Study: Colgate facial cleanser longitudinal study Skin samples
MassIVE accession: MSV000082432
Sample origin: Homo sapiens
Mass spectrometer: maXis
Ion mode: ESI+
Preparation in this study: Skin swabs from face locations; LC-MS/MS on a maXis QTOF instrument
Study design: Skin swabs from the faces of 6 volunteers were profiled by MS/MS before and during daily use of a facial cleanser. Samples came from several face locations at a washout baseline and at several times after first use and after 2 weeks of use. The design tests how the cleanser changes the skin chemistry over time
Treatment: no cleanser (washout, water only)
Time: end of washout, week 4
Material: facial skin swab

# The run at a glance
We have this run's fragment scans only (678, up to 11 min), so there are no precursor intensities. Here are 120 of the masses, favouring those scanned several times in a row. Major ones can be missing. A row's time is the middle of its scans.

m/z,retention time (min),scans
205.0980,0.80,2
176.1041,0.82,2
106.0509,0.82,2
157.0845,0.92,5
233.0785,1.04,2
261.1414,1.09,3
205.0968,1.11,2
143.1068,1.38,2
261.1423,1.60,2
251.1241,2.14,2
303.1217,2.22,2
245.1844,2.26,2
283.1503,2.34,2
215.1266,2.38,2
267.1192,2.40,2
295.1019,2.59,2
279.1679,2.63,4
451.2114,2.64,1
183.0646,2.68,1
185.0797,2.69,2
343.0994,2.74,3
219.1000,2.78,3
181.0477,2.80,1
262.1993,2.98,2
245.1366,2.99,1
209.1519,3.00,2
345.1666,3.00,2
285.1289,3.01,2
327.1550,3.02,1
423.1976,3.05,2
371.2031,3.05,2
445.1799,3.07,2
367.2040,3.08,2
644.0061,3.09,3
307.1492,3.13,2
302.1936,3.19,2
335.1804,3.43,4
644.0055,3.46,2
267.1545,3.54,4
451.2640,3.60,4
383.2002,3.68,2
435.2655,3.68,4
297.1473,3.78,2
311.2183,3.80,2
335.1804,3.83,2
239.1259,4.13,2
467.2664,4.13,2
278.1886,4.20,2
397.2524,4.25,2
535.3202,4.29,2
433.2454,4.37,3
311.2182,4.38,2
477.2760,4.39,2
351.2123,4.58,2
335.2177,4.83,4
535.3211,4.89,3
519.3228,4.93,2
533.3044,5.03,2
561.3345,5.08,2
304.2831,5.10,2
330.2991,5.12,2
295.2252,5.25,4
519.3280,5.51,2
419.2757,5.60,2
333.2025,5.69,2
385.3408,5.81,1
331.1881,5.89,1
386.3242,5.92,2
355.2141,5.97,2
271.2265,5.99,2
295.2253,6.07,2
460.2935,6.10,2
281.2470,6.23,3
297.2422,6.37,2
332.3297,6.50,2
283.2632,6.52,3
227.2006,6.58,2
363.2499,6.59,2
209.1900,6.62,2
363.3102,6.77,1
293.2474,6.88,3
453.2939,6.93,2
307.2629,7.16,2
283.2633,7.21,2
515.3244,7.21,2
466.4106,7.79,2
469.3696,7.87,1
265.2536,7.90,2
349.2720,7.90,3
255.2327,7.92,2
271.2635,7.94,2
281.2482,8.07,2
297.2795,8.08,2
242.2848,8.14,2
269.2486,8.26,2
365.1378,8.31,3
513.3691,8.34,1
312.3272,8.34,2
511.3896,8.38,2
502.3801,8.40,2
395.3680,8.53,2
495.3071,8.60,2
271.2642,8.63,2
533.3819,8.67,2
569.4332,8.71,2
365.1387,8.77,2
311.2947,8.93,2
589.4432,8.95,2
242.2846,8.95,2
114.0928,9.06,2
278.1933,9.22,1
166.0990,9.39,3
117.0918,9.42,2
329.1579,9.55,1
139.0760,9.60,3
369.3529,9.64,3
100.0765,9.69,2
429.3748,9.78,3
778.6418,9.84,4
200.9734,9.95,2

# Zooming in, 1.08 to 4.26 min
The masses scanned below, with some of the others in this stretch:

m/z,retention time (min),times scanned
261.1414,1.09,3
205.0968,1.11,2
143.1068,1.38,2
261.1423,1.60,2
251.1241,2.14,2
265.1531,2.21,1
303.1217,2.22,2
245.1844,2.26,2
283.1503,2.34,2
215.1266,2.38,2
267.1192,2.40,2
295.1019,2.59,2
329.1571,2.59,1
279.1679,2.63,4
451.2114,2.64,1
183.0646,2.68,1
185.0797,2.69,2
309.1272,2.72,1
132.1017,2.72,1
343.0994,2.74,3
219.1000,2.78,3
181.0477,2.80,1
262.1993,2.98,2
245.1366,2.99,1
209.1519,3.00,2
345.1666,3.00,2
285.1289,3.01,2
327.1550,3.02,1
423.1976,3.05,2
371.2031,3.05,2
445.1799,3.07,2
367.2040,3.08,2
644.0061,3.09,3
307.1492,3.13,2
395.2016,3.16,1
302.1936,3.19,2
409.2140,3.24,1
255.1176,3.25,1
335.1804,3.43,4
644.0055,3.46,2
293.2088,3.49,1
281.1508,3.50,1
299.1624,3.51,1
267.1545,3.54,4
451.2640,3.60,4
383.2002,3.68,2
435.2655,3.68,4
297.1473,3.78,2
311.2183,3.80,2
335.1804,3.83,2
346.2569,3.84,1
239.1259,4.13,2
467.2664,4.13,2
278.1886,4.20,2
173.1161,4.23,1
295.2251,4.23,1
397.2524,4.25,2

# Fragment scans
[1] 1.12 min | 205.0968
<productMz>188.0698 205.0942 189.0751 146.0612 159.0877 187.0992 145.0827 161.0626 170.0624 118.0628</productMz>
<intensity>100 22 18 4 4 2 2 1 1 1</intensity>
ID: [M+H]+ of C11H12N2O2; best candidate, uncertain: Tryptophan, NC(Cc1c[nH]c2ccccc12)C(=O)O. (p = 0.70). Class: Indoles and derivatives. This scan alone may not settle the call.
Assigned peaks: 188.0698: C11H10NO2+ (NH3 lost)
Ranked candidates for C11H12N2O2 [M+H]+: Tryptophan, NC(Cc1c[nH]c2ccccc12)C(=O)O (0.70); 2-(1H-indol-3-ylmethylamino)acetic acid, O=C(O)CNCc1c[nH]c2ccccc12 (0.04); not listed (0.26)

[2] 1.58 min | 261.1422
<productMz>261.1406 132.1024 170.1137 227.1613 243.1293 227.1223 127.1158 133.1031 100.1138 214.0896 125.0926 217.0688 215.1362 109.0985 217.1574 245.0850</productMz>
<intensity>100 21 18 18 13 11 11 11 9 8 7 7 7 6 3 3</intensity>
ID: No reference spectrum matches. Formula: undetermined. Mass differences fit CH2O2 to 215.1362. Small ions: 132.1024 C6H14NO2+.

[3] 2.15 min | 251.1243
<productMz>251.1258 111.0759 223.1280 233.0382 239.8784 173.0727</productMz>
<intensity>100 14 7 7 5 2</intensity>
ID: Best ion formula, uncertain: C12H20NaO4+. This scan alone may not settle the call.

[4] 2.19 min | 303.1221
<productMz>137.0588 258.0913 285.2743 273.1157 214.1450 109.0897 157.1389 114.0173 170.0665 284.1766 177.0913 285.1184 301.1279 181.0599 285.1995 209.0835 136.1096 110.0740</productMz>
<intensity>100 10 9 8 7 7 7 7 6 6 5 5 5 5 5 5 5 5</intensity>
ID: Best ion formula, uncertain: C17H19O5+. (p = 0.79).
Assigned peaks: 137.0588: C8H9O2+ (C9H10O3 lost); 177.0913: C11H13O2+ (C6H6O3 lost)

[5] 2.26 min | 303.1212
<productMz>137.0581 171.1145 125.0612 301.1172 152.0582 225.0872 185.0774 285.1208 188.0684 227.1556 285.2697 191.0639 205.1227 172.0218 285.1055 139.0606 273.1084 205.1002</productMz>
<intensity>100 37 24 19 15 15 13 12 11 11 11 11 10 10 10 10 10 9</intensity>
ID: Best ion formula, uncertain: C17H19O5+. This scan alone may not settle the call. Some main peaks are unassigned, so the spectrum may be mixed.

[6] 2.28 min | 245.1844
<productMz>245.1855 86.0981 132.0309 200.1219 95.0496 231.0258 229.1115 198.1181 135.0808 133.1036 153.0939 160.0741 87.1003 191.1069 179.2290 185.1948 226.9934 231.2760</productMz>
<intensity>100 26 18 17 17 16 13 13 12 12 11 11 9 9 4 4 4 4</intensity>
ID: Composition C12H25N2O3+; not identified further. This scan alone may not settle the call.

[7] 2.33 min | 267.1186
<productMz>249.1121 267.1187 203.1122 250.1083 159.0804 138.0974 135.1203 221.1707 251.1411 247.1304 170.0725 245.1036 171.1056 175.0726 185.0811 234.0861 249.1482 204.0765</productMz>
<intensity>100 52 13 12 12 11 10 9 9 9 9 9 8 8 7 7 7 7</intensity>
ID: Best ion formula, uncertain: C12H20NaO5+. This scan alone may not settle the call.

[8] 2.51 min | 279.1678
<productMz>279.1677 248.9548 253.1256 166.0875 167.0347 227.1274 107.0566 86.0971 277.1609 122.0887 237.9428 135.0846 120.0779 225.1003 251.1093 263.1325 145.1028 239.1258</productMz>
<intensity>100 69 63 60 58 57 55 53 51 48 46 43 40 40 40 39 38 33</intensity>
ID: Composition C15H23N2O3+; not identified further. This scan alone may not settle the call. Some main peaks are unassigned, so the spectrum may be mixed.

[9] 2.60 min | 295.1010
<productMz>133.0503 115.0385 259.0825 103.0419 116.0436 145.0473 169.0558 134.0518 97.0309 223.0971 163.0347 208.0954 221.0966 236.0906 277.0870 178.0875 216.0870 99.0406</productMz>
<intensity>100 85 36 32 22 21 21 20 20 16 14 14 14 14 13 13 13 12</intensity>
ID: Likely formula C11H18O9 ([M+H]+, ion C11H19O9+).

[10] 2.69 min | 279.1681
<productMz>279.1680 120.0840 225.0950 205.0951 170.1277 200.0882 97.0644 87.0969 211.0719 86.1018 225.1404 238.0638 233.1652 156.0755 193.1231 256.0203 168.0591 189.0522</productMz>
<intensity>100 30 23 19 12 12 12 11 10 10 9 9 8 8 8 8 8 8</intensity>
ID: Composition C15H23N2O3+; not identified further. This scan alone may not settle the call.

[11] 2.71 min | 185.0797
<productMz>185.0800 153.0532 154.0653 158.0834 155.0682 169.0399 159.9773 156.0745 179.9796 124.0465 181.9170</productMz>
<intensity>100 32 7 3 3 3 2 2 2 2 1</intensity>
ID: [M+H]+ of C9H12O4; best candidate, uncertain: 3,4,5-Trimethoxyphenol, COc1cc(O)cc(OC)c1OC. (p = 0.52).
Assigned peaks: 153.0532: C8H9O3+ (CH4O lost); 185.0800: precursor
Ranked candidates for C9H12O4 [M+H]+: 3,4,5-Trimethoxyphenol, COc1cc(O)cc(OC)c1OC (0.52); 2,4,5-trimethoxyphenol, COc1cc(OC)c(OC)cc1O (0.03); not listed (0.45)

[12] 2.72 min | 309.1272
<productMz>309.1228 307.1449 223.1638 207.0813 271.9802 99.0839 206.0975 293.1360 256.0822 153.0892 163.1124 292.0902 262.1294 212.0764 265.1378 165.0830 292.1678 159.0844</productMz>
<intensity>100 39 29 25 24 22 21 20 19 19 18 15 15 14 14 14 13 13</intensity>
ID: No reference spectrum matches. Formula: undetermined. Mass differences fit CO2 to 265.1378. Small ions: 163.1124 C11H15O+.

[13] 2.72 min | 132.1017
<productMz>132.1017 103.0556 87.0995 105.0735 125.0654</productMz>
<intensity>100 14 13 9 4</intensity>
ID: Composition C6H14NO2+; not identified further.

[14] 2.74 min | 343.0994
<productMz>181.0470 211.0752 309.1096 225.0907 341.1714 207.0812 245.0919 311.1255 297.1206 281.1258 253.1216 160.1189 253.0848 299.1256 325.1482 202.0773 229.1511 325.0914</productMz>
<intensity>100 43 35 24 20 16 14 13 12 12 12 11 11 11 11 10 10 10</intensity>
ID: Best ion formula, uncertain: C15H19O9+. This scan alone may not settle the call. Some main peaks are unassigned, so the spectrum may be mixed.

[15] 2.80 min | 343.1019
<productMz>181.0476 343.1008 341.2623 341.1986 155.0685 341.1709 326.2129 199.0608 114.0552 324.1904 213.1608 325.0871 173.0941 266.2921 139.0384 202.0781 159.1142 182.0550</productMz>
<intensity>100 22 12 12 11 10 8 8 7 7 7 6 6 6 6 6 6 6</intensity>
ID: Composition C15H19O9+; not identified further. This scan alone may not settle the call. Some main peaks are unassigned, so the spectrum may be mixed.

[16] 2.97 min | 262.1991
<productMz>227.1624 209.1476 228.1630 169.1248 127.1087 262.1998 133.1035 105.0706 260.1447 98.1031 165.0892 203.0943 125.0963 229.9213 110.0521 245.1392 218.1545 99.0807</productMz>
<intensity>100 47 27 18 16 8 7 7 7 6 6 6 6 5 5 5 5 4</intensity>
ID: Composition C13H28NO4+; not identified further. This scan alone may not settle the call. Some main peaks are unassigned, so the spectrum may be mixed.

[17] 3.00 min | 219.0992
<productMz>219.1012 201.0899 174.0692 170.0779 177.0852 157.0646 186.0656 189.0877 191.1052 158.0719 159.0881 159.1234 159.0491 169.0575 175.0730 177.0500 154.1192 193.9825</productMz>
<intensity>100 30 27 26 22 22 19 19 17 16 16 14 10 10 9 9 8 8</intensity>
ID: Best ion formula, uncertain: C13H15O3+. This scan alone may not settle the call.

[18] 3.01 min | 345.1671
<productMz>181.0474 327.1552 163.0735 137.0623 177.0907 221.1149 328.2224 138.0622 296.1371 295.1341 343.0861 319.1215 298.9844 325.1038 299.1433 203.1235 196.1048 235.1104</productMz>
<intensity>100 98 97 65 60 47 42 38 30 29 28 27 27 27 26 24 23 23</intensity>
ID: Composition C20H25O5+; not identified further. This scan alone may not settle the call. Some main peaks are unassigned, so the spectrum may be mixed.

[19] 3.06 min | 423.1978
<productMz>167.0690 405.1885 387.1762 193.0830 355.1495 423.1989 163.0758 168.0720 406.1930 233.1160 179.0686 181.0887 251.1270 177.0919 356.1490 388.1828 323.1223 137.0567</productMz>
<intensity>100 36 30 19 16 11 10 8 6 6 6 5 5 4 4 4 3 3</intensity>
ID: [M+H]+ of C22H30O8; best candidate, uncertain: 5,5'-Dimethoxysecoisolariciresinol, COc1cc(CC(CO)C(CO)Cc2cc(OC)c(O)c(OC)c2)cc(OC)c1O. (p = 0.57). Class: Dibenzylbutane lignans.
Assigned peaks: 163.0758: C10H11O2+; 167.0690: C9H11O3+; 179.0686: C10H11O3+; 233.1160: C14H17O3+ (C8H14O5 lost); 251.1270: C14H19O4+ (C8H12O4 lost); 405.1885: C22H29O7+ (H2O lost); 423.1989: precursor
Ranked candidates for C22H30O8 [M+H]+: 5,5'-Dimethoxysecoisolariciresinol, COc1cc(CC(CO)C(CO)Cc2cc(OC)c(O)c(OC)c2)cc(OC)c1O (0.57); not listed (0.43)

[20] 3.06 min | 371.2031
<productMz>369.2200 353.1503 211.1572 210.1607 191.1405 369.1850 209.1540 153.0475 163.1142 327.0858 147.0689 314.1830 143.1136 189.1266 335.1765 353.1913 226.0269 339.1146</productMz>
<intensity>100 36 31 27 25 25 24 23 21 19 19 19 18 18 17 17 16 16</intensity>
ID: Composition C19H31O7+; not identified further. This scan alone may not settle the call. Some main peaks are unassigned, so the spectrum may be mixed.

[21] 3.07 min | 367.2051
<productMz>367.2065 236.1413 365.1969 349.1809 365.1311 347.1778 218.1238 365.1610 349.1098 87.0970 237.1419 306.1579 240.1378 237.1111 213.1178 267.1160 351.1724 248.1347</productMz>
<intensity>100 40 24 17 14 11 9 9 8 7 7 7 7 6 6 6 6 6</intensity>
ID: Best ion formula, uncertain: C16H27N6O4+. This scan alone may not settle the call.

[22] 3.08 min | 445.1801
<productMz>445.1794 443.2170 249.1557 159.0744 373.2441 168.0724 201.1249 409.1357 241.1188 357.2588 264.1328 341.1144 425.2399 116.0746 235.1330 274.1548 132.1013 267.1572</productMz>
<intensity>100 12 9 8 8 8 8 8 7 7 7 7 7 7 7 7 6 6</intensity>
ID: Appears at about the same time as scan 19, and together they fit one molecule, C22H30O8, as [M+H]+ there and [M+Na]+ here. The ion is then C22H30NaO8+.

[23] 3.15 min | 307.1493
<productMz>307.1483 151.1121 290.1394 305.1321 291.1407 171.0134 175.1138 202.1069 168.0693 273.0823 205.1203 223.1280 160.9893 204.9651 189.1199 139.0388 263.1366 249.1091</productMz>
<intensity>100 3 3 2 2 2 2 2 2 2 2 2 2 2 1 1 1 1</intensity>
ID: Best ion formula, uncertain: C15H24NaO5+. This scan alone may not settle the call.

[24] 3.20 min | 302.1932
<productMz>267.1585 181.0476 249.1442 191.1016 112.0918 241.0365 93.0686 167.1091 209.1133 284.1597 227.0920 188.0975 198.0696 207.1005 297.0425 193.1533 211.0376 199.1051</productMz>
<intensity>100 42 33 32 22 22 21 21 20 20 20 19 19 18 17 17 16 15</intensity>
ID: Best ion formula, uncertain: C15H28NO5+. This scan alone may not settle the call. Some main peaks are unassigned, so the spectrum may be mixed.

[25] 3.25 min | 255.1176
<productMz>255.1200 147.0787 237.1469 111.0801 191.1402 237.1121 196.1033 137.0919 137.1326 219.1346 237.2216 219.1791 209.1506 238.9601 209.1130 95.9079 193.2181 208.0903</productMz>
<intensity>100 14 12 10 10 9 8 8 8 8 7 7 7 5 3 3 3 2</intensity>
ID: Best ion formula, uncertain: C11H20NaO5+. Another ion of the same compound would help confirm this.

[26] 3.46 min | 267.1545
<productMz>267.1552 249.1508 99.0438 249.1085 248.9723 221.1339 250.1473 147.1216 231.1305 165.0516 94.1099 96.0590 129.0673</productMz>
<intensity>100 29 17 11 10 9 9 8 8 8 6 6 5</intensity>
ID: Best ion formula, uncertain: C13H24NaO4+. This scan alone may not settle the call.

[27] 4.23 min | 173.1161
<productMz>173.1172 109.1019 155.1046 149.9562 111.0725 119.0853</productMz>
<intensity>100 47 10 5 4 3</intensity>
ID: Likely formula C9H16O3 ([M+H]+, ion C9H17O3+). (p = 0.90).
Assigned peaks: 109.1019: C8H13+ (CH2O2 + H2O lost); 119.0853: C9H11+ (3 H2O lost); 173.1172: precursor

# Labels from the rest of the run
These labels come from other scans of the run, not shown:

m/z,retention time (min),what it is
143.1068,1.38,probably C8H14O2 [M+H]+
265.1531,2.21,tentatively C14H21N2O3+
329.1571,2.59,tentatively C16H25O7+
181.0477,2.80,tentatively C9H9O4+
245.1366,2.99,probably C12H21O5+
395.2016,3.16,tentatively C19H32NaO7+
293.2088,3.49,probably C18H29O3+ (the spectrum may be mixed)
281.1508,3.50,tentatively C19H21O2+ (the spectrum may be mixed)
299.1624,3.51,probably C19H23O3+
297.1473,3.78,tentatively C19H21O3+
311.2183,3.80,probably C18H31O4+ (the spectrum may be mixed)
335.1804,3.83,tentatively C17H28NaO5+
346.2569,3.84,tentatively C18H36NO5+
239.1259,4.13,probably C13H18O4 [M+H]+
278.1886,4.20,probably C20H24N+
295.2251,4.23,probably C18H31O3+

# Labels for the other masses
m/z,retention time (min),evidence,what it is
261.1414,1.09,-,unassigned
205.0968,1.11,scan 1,"tentatively Tryptophan, C11H12N2O2 [M+H]+"
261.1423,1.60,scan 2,unassigned
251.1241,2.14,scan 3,tentatively C12H20NaO4+
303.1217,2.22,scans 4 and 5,tentatively C17H19O5+
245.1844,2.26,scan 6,probably C12H25N2O3+
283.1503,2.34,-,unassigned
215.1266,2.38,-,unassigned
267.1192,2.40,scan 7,tentatively C12H20NaO5+
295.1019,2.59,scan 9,probably C11H18O9 [M+H]+
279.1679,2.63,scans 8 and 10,probably C15H23N2O3+ (the spectrum may be mixed)
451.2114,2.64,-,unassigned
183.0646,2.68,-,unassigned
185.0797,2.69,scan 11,"tentatively 3,4,5-Trimethoxyphenol, C9H12O4 [M+H]+"
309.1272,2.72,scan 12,unassigned
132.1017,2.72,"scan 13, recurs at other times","probably C6H14NO2+ (perhaps background, or a peak's tail)"
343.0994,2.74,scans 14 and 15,tentatively C15H19O9+ (the spectrum may be mixed)
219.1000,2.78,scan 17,tentatively C13H15O3+
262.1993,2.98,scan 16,probably C13H28NO4+ (the spectrum may be mixed)
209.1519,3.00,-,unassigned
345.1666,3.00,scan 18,probably C20H25O5+ (the spectrum may be mixed)
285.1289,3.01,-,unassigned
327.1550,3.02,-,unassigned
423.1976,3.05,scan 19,"tentatively 5,5'-Dimethoxysecoisolariciresinol, C22H30O8 [M+H]+"
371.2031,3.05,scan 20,probably C19H31O7+ (the spectrum may be mixed)
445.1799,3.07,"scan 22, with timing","probably [M+Na]+ of the molecule that gives 423.1976 (tentatively 5,5'-Dimethoxysecoisolariciresinol)"
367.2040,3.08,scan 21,tentatively C16H27N6O4+
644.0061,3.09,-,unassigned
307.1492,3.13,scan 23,tentatively C15H24NaO5+
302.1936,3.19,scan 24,tentatively C15H28NO5+ (the spectrum may be mixed)
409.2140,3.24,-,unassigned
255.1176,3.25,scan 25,tentatively C11H20NaO5+
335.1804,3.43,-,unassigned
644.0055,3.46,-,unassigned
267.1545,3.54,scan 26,tentatively C13H24NaO4+
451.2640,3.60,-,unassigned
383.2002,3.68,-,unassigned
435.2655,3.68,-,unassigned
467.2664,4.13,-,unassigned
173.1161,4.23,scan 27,probably C9H16O3 [M+H]+
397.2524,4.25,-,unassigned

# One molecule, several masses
- At 3.05 min, 2 masses probably come from one molecule, tentatively 5,5'-Dimethoxysecoisolariciresinol (C22H30O8): 423.1976 [M+H]+ and 445.1799 [M+Na]+.